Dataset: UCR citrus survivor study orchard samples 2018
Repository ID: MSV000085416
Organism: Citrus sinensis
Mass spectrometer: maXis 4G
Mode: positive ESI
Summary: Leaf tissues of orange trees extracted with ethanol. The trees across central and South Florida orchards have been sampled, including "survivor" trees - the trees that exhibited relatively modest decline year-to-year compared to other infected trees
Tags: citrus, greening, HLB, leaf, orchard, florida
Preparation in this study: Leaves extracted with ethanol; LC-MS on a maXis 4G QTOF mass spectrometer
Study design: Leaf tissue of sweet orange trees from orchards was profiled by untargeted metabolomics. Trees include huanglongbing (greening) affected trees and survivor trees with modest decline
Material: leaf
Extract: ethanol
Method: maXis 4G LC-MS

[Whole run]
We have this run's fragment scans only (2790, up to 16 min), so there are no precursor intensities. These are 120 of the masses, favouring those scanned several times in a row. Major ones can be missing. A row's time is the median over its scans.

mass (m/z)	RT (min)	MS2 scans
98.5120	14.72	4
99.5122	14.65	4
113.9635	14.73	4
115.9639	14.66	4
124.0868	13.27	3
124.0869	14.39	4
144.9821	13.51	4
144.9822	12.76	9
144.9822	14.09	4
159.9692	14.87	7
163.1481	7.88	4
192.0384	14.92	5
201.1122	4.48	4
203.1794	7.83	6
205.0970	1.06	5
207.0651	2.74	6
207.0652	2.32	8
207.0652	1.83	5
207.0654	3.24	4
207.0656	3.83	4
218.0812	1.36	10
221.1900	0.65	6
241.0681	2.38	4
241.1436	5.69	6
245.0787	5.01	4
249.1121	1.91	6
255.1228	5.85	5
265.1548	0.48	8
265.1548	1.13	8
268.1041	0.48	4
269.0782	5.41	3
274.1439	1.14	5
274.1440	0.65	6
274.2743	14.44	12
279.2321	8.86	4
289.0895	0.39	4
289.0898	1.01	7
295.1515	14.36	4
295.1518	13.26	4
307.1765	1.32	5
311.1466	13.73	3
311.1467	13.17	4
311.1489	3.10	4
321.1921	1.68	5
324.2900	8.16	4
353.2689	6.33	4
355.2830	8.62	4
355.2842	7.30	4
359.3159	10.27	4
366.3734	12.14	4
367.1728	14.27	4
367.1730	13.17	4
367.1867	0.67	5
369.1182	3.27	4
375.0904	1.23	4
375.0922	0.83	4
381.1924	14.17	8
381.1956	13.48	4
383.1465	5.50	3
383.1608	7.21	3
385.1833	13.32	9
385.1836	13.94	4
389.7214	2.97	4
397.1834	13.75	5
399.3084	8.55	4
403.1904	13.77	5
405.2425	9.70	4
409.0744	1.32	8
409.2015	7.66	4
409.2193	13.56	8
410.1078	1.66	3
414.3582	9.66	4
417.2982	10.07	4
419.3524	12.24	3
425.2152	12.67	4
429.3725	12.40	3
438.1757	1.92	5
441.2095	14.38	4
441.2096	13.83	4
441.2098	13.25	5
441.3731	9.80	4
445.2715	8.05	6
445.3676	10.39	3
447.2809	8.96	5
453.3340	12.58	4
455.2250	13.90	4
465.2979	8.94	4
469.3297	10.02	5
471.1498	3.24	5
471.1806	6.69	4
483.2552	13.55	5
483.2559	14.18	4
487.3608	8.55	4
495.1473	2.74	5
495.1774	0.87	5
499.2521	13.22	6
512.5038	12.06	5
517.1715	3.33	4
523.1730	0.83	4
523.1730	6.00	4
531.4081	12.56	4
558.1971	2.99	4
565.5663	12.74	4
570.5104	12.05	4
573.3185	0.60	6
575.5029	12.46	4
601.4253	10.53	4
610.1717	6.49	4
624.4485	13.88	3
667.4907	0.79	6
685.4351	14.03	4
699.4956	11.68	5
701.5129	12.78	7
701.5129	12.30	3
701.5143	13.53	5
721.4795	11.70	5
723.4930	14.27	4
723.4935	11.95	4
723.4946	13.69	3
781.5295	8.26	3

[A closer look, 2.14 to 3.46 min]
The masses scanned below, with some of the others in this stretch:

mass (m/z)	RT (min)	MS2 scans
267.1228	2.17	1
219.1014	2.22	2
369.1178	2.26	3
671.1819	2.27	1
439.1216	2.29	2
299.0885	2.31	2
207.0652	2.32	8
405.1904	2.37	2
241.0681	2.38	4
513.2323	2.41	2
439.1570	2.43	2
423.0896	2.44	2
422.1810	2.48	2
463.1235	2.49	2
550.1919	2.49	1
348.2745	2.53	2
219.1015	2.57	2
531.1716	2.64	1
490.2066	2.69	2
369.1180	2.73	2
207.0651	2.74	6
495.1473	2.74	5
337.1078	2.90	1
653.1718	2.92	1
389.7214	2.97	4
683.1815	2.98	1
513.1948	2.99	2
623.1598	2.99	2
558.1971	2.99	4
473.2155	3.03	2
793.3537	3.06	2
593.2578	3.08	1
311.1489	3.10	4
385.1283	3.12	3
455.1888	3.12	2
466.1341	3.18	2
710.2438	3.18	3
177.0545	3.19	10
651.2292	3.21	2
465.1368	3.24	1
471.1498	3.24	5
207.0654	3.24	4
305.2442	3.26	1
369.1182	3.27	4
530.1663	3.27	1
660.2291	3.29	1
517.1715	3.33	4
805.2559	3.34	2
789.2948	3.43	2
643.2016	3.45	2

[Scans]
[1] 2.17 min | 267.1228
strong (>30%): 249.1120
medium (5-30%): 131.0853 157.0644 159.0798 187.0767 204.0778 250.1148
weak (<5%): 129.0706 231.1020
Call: Ion C14H19O5+, likely [M+H]+ of C14H18O5; structure open. (p = 0.93).
Annotated peaks: 129.0706: C10H9+ | 131.0853: C10H11+ | 157.0644: C11H9O+ | 159.0798: C11H11O+ | 231.1020: C14H15O3+ | 249.1120: C14H17O4+

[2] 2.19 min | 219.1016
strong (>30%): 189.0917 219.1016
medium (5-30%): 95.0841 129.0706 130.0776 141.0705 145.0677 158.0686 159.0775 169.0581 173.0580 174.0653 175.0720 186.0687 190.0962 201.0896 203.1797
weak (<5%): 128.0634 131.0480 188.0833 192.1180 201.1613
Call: The ion is C13H15O3+.

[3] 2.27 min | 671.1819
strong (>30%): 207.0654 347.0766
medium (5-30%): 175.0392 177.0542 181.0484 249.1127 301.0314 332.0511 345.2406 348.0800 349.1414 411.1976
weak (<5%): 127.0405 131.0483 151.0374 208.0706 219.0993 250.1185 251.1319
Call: Ion C29H35O18+, likely [M+H]+ of C29H34O18; structure open. (p = 0.96). Likely class: Flavonoids.
Annotated peaks: 131.0483: C9H7O+ | 175.0392: C10H7O3+ | 177.0542: C10H9O3+ | 181.0484: C9H9O4+ | 207.0654: C11H11O4+ | 249.1127: C14H17O4+ | 347.0766: C17H15O8+

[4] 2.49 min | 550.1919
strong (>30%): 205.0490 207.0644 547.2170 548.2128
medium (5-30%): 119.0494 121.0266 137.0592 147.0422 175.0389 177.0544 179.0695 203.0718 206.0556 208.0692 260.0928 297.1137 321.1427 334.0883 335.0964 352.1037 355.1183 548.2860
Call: The ion is C26H32NO12+. (p = 0.98).
Annotated peaks: 119.0494: C8H7O+ | 137.0592: C8H9O2+ | 175.0389: C10H7O3+ | 177.0544: C10H9O3+ | 179.0695: C10H11O3+ | 205.0490: C11H9O4+ | 207.0644: C11H11O4+ | 335.0964: C13H19O10+

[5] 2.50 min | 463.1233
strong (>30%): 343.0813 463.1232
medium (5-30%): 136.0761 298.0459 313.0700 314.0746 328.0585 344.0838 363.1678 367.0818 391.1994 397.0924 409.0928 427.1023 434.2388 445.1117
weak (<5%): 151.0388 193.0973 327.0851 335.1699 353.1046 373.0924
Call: The ion is C22H23O11+. (p = 1.00). Likely class: Flavonoids.
Annotated peaks: 151.0388: C8H7O3+ | 298.0459: C16H10O6+• | 313.0700: C17H13O6+ | 327.0851: C18H15O6+ | 343.0813: C18H15O7+ | 367.0818: C20H15O7+ | 373.0924: C19H17O8+ | 397.0924: C21H17O8+ | 427.1023: C22H19O9+ | 445.1117: C22H21O10+ | 463.1232: C22H23O11+ precursor

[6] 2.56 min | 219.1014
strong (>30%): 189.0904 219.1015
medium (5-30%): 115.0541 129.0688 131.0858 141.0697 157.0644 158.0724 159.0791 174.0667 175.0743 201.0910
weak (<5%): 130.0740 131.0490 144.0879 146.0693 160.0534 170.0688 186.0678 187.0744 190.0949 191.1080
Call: The ion is C13H15O3+. (p = 1.00).
Annotated peaks: 115.0541: C9H7+ | 129.0688: C10H9+ | 131.0490: C9H7O+ | 131.0858: C10H11+ | 141.0697: C11H9+ | 157.0644: C11H9O+ | 158.0724: C11H10O+• | 174.0667: C11H10O2+• | 175.0743: C11H11O2+ | 186.0678: C12H10O2+• | 187.0744: C12H11O2+ | 189.0904: C12H13O2+ | 201.0910: C13H13O2+ | 219.1015: C13H15O3+ precursor

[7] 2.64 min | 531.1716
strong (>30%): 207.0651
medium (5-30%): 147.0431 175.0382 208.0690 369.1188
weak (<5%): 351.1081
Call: The ion is C23H31O14+. (p = 1.00). Likely class: Cinnamic acids and derivatives.
Annotated peaks: 147.0431: C9H7O2+ | 175.0382: C10H7O3+ | 207.0651: C11H11O4+ | 351.1081: C17H19O8+

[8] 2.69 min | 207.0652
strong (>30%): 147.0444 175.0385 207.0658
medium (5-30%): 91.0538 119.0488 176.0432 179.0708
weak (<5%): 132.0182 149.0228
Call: The ion is C11H11O4+. (p = 1.00). Likely class: Cinnamic acids and derivatives.
Annotated peaks: 91.0538: C7H7+ | 119.0488: C8H7O+ | 147.0444: C9H7O2+ | 149.0228: C8H5O3+ | 175.0385: C10H7O3+ | 179.0708: C10H11O3+ | 207.0658: C11H11O4+ precursor

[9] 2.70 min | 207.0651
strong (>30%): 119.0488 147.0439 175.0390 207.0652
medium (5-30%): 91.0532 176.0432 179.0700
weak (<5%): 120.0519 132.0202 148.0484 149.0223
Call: The ion is C11H11O4+. (p = 1.00). Likely class: Cinnamic acids and derivatives.
Annotated peaks: 91.0532: C7H7+ | 119.0488: C8H7O+ | 147.0439: C9H7O2+ | 149.0223: C8H5O3+ | 175.0390: C10H7O3+ | 179.0700: C10H11O3+ | 207.0652: C11H11O4+ precursor

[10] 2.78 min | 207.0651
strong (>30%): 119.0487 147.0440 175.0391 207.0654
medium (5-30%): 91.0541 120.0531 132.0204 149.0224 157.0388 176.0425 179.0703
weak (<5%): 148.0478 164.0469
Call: The ion is C11H11O4+. (p = 1.00). Likely class: Cinnamic acids and derivatives.
Annotated peaks: 91.0541: C7H7+ | 119.0487: C8H7O+ | 147.0440: C9H7O2+ | 149.0224: C8H5O3+ | 175.0391: C10H7O3+ | 179.0703: C10H11O3+ | 207.0654: C11H11O4+ precursor

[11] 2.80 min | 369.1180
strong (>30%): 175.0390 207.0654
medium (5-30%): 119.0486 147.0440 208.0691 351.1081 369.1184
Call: The ion is C17H21O9+. (p = 1.00). Likely class: Cinnamic acids and derivatives.
Annotated peaks: 119.0486: C8H7O+ | 147.0440: C9H7O2+ | 175.0390: C10H7O3+ | 207.0654: C11H11O4+ | 351.1081: C17H19O8+ | 369.1184: C17H21O9+ precursor

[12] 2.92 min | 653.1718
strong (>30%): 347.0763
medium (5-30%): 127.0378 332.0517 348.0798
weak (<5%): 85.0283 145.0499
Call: Ion C29H33O17+, likely [M+H]+ of C29H32O17; structure open. (p = 0.98).
Annotated peaks: 85.0283: C4H5O2+ | 145.0499: C6H9O4+ | 332.0517: C16H12O8+• | 347.0763: C17H15O8+
Chance of each structure for C29H32O17 [M+H]+: COc1cc(-c2oc3c(OC)c(O)cc(O)c3c(=O)c2OC2OC(COC(=O)CC(C)(O)CC(=O)O)C(O)C(O)C2O)ccc1O (29%) | COc1cc(-c2oc3cc(O)c(OC)c(O)c3c(=O)c2OC2OC(COC(=O)CC(C)(O)CC(=O)O)C(O)C(O)C2O)ccc1O (in silico) (7%) | something else (64%)

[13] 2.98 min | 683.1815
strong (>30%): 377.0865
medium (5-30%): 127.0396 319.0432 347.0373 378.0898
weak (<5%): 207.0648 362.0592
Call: Ion C30H35O18+, likely [M+H]+ of C30H34O18; structure open. (p = 0.93).
Annotated peaks: 127.0396: C6H7O3+ | 207.0648: C11H11O4+ | 377.0865: C18H17O9+

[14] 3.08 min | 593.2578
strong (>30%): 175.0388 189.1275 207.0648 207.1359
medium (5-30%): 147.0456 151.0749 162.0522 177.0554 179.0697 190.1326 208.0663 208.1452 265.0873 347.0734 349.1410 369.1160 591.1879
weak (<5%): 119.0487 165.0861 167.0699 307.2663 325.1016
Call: Tentative composition C30H41O12+. A better scan would help confirm this. (p = 0.84).
Annotated peaks: 119.0487: C8H7O+ | 151.0749: C9H11O2+ | 167.0699: C9H11O3+ | 175.0388: C10H7O3+ | 177.0554: C10H9O3+ | 179.0697: C10H11O3+ | 189.1275: C13H17O+ | 207.0648: C11H11O4+

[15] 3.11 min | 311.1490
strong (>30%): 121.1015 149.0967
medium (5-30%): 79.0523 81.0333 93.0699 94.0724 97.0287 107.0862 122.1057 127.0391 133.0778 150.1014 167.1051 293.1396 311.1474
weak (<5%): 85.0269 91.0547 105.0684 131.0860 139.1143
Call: The ion is C16H23O6+. (p = 1.00).
Annotated peaks: 81.0333: C5H5O+ | 91.0547: C7H7+ | 93.0699: C7H9+ | 97.0287: C5H5O2+ | 107.0862: C8H11+ | 121.1015: C9H13+ | 127.0391: C6H7O3+ | 131.0860: C10H11+ | 149.0967: C10H13O+ | 311.1474: C16H23O6+ precursor

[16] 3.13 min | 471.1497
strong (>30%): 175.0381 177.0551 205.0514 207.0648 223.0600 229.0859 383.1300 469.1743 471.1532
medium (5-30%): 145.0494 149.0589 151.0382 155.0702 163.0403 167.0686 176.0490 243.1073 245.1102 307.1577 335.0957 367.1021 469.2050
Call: The ion is C21H27O12+. (p = 0.93).
Annotated peaks: 145.0494: C6H9O4+ | 149.0589: C9H9O2+ | 151.0382: C8H7O3+ | 155.0702: C8H11O3+ | 175.0381: C10H7O3+ | 177.0551: C10H9O3+ | 207.0648: C11H11O4+ | 223.0600: C11H11O5+ | 229.0859: C14H13O3+ | 243.1073: C8H19O8+ | 367.1021: C17H19O9+ | 471.1532: C21H27O12+ precursor

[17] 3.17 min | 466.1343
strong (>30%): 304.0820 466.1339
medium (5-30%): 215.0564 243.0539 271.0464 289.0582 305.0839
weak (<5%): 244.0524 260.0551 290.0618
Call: Ion C21H24NO11+, likely [M+H]+ of C21H23NO11; structure open. (p = 0.97).
Annotated peaks: 215.0564: C12H9NO3+• | 260.0551: C13H10NO5+ | 271.0464: C14H9NO5+• | 289.0582: C14H11NO6+• | 304.0820: C15H14NO6+ | 466.1339: C21H24NO11+ precursor

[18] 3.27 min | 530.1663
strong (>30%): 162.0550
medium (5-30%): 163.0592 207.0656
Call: The ion is C26H28NO11+. (p = 0.99). Likely class: Organooxygen compounds.
Annotated peaks: 162.0550: C9H8NO2+ | 207.0656: C11H11O4+

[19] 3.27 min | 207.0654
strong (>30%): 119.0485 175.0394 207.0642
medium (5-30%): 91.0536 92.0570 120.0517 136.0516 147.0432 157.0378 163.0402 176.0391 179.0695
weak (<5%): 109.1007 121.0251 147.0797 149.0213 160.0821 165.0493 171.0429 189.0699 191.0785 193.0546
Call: [M+H-H2O]+ of C11H12O5: Sinapic acid, COc1cc(C=CC(=O)O)cc(OC)c1O, or an isomer much like it. (p = 0.95). Likely class: Cinnamic acids and derivatives.
Annotated peaks: 91.0536: C7H7+ | 119.0485: C8H7O+ | 136.0516: C8H8O2+• | 147.0432: C9H7O2+ | 171.0429: C11H7O2+ | 175.0394: C10H7O3+ | 179.0695: C10H11O3+ | 207.0642: C11H11O4+ precursor
Chance of each structure for C11H12O5 [M+H-H2O]+: Sinapic acid, COc1cc(C=CC(=O)O)cc(OC)c1O (40%) | something else (60%)

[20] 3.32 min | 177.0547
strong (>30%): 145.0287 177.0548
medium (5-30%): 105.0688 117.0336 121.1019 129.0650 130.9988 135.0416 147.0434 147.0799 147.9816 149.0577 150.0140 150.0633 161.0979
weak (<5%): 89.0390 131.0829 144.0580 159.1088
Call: The ion is C10H9O3+. Possibly formed in the source. (p = 0.97).
Annotated peaks: 89.0390: C7H5+ | 105.0688: C8H9+ | 117.0336: C8H5O+ | 145.0287: C9H5O2+ | 147.0434: C9H7O2+ | 177.0548: C10H9O3+ precursor

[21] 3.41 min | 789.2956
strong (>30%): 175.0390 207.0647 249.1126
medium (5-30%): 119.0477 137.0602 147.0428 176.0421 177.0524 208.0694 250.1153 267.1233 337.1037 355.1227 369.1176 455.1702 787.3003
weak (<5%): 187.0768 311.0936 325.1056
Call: Ion C39H49O17+, likely [M+H]+ of C39H48O17; structure open. (p = 0.94). Likely class: Lignan glycosides.
Annotated peaks: 137.0602: C8H9O2+ | 175.0390: C10H7O3+ | 207.0647: C11H11O4+ | 249.1126: C14H17O4+ | 267.1233: C14H19O5+ | 355.1227: C13H23O11+ | 369.1176: C17H21O9+ | 455.1702: C25H27O8+
Chance of each structure for C39H48O17 [M+H]+: COc1cc(C=CC(=O)OCC2OC(OCC3C(CO)Cc4cc(OC)c(O)c(OC)c4C3c3cc(OC)c(O)c(OC)c3)C(O)C(O)C2O)cc(OC)c1O (48%) | COc1cc(C=CC(=O)OCC2OC(OCC3C(Cc4cc(OC)c(O)c(OC)c4)COC3c3cc(OC)c(O)c(OC)c3)C(O)C(O)C2O)cc(OC)c1O (6%) | COc1cc(C=CC(=O)OCC2OC(OCC3C(OC)Cc4cc(OC)c(O)c(OC)c4C3c3cc(OC)c(O)c(OC)c3)C(O)C(O)C2O)cc(OC)c1O (6%) | something else (40%)

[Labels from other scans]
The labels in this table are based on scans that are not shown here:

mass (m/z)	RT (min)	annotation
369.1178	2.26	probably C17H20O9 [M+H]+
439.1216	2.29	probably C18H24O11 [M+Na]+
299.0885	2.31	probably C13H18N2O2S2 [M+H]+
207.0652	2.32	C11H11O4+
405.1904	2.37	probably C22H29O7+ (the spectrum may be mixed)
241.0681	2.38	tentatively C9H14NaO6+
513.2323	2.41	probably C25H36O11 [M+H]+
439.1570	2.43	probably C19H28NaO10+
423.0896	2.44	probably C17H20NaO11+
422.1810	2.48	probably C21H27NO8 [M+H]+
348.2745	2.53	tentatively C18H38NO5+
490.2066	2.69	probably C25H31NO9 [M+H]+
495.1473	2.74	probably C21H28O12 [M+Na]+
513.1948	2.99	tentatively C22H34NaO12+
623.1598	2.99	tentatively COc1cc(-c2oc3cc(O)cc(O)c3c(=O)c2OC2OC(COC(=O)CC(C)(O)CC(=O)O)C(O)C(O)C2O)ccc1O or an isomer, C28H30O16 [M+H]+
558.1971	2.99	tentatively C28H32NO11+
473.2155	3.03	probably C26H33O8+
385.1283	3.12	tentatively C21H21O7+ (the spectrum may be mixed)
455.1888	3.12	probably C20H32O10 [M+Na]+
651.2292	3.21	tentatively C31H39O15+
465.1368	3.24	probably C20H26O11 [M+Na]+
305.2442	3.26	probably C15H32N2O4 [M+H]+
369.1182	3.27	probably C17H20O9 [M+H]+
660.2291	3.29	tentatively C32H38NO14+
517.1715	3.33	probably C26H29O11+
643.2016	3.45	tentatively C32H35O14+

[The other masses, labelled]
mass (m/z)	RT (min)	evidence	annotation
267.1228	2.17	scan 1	probably C14H18O5 [M+H]+
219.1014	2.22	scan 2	probably C13H15O3+
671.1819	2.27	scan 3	probably C29H34O18 [M+H]+
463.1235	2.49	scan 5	C22H23O11+
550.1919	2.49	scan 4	C26H32NO12+
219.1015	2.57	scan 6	C13H15O3+
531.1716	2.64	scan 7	C23H31O14+
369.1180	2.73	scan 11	C17H21O9+
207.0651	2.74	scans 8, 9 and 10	C11H11O4+
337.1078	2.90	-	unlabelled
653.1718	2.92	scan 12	probably C29H32O17 [M+H]+
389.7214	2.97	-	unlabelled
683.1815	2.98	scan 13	probably C30H34O18 [M+H]+
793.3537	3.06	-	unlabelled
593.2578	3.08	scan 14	tentatively C30H41O12+
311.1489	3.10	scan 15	C16H23O6+
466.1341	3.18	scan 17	probably C21H23NO11 [M+H]+
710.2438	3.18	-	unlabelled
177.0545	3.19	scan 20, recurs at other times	C10H9O3+ (perhaps background, or a peak's tail)
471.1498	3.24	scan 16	C21H27O12+
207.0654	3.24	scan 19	Sinapic acid or an isomer, C11H12O5 [M+H-H2O]+
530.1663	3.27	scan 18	C26H28NO11+
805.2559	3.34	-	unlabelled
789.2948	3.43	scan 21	probably C39H48O17 [M+H]+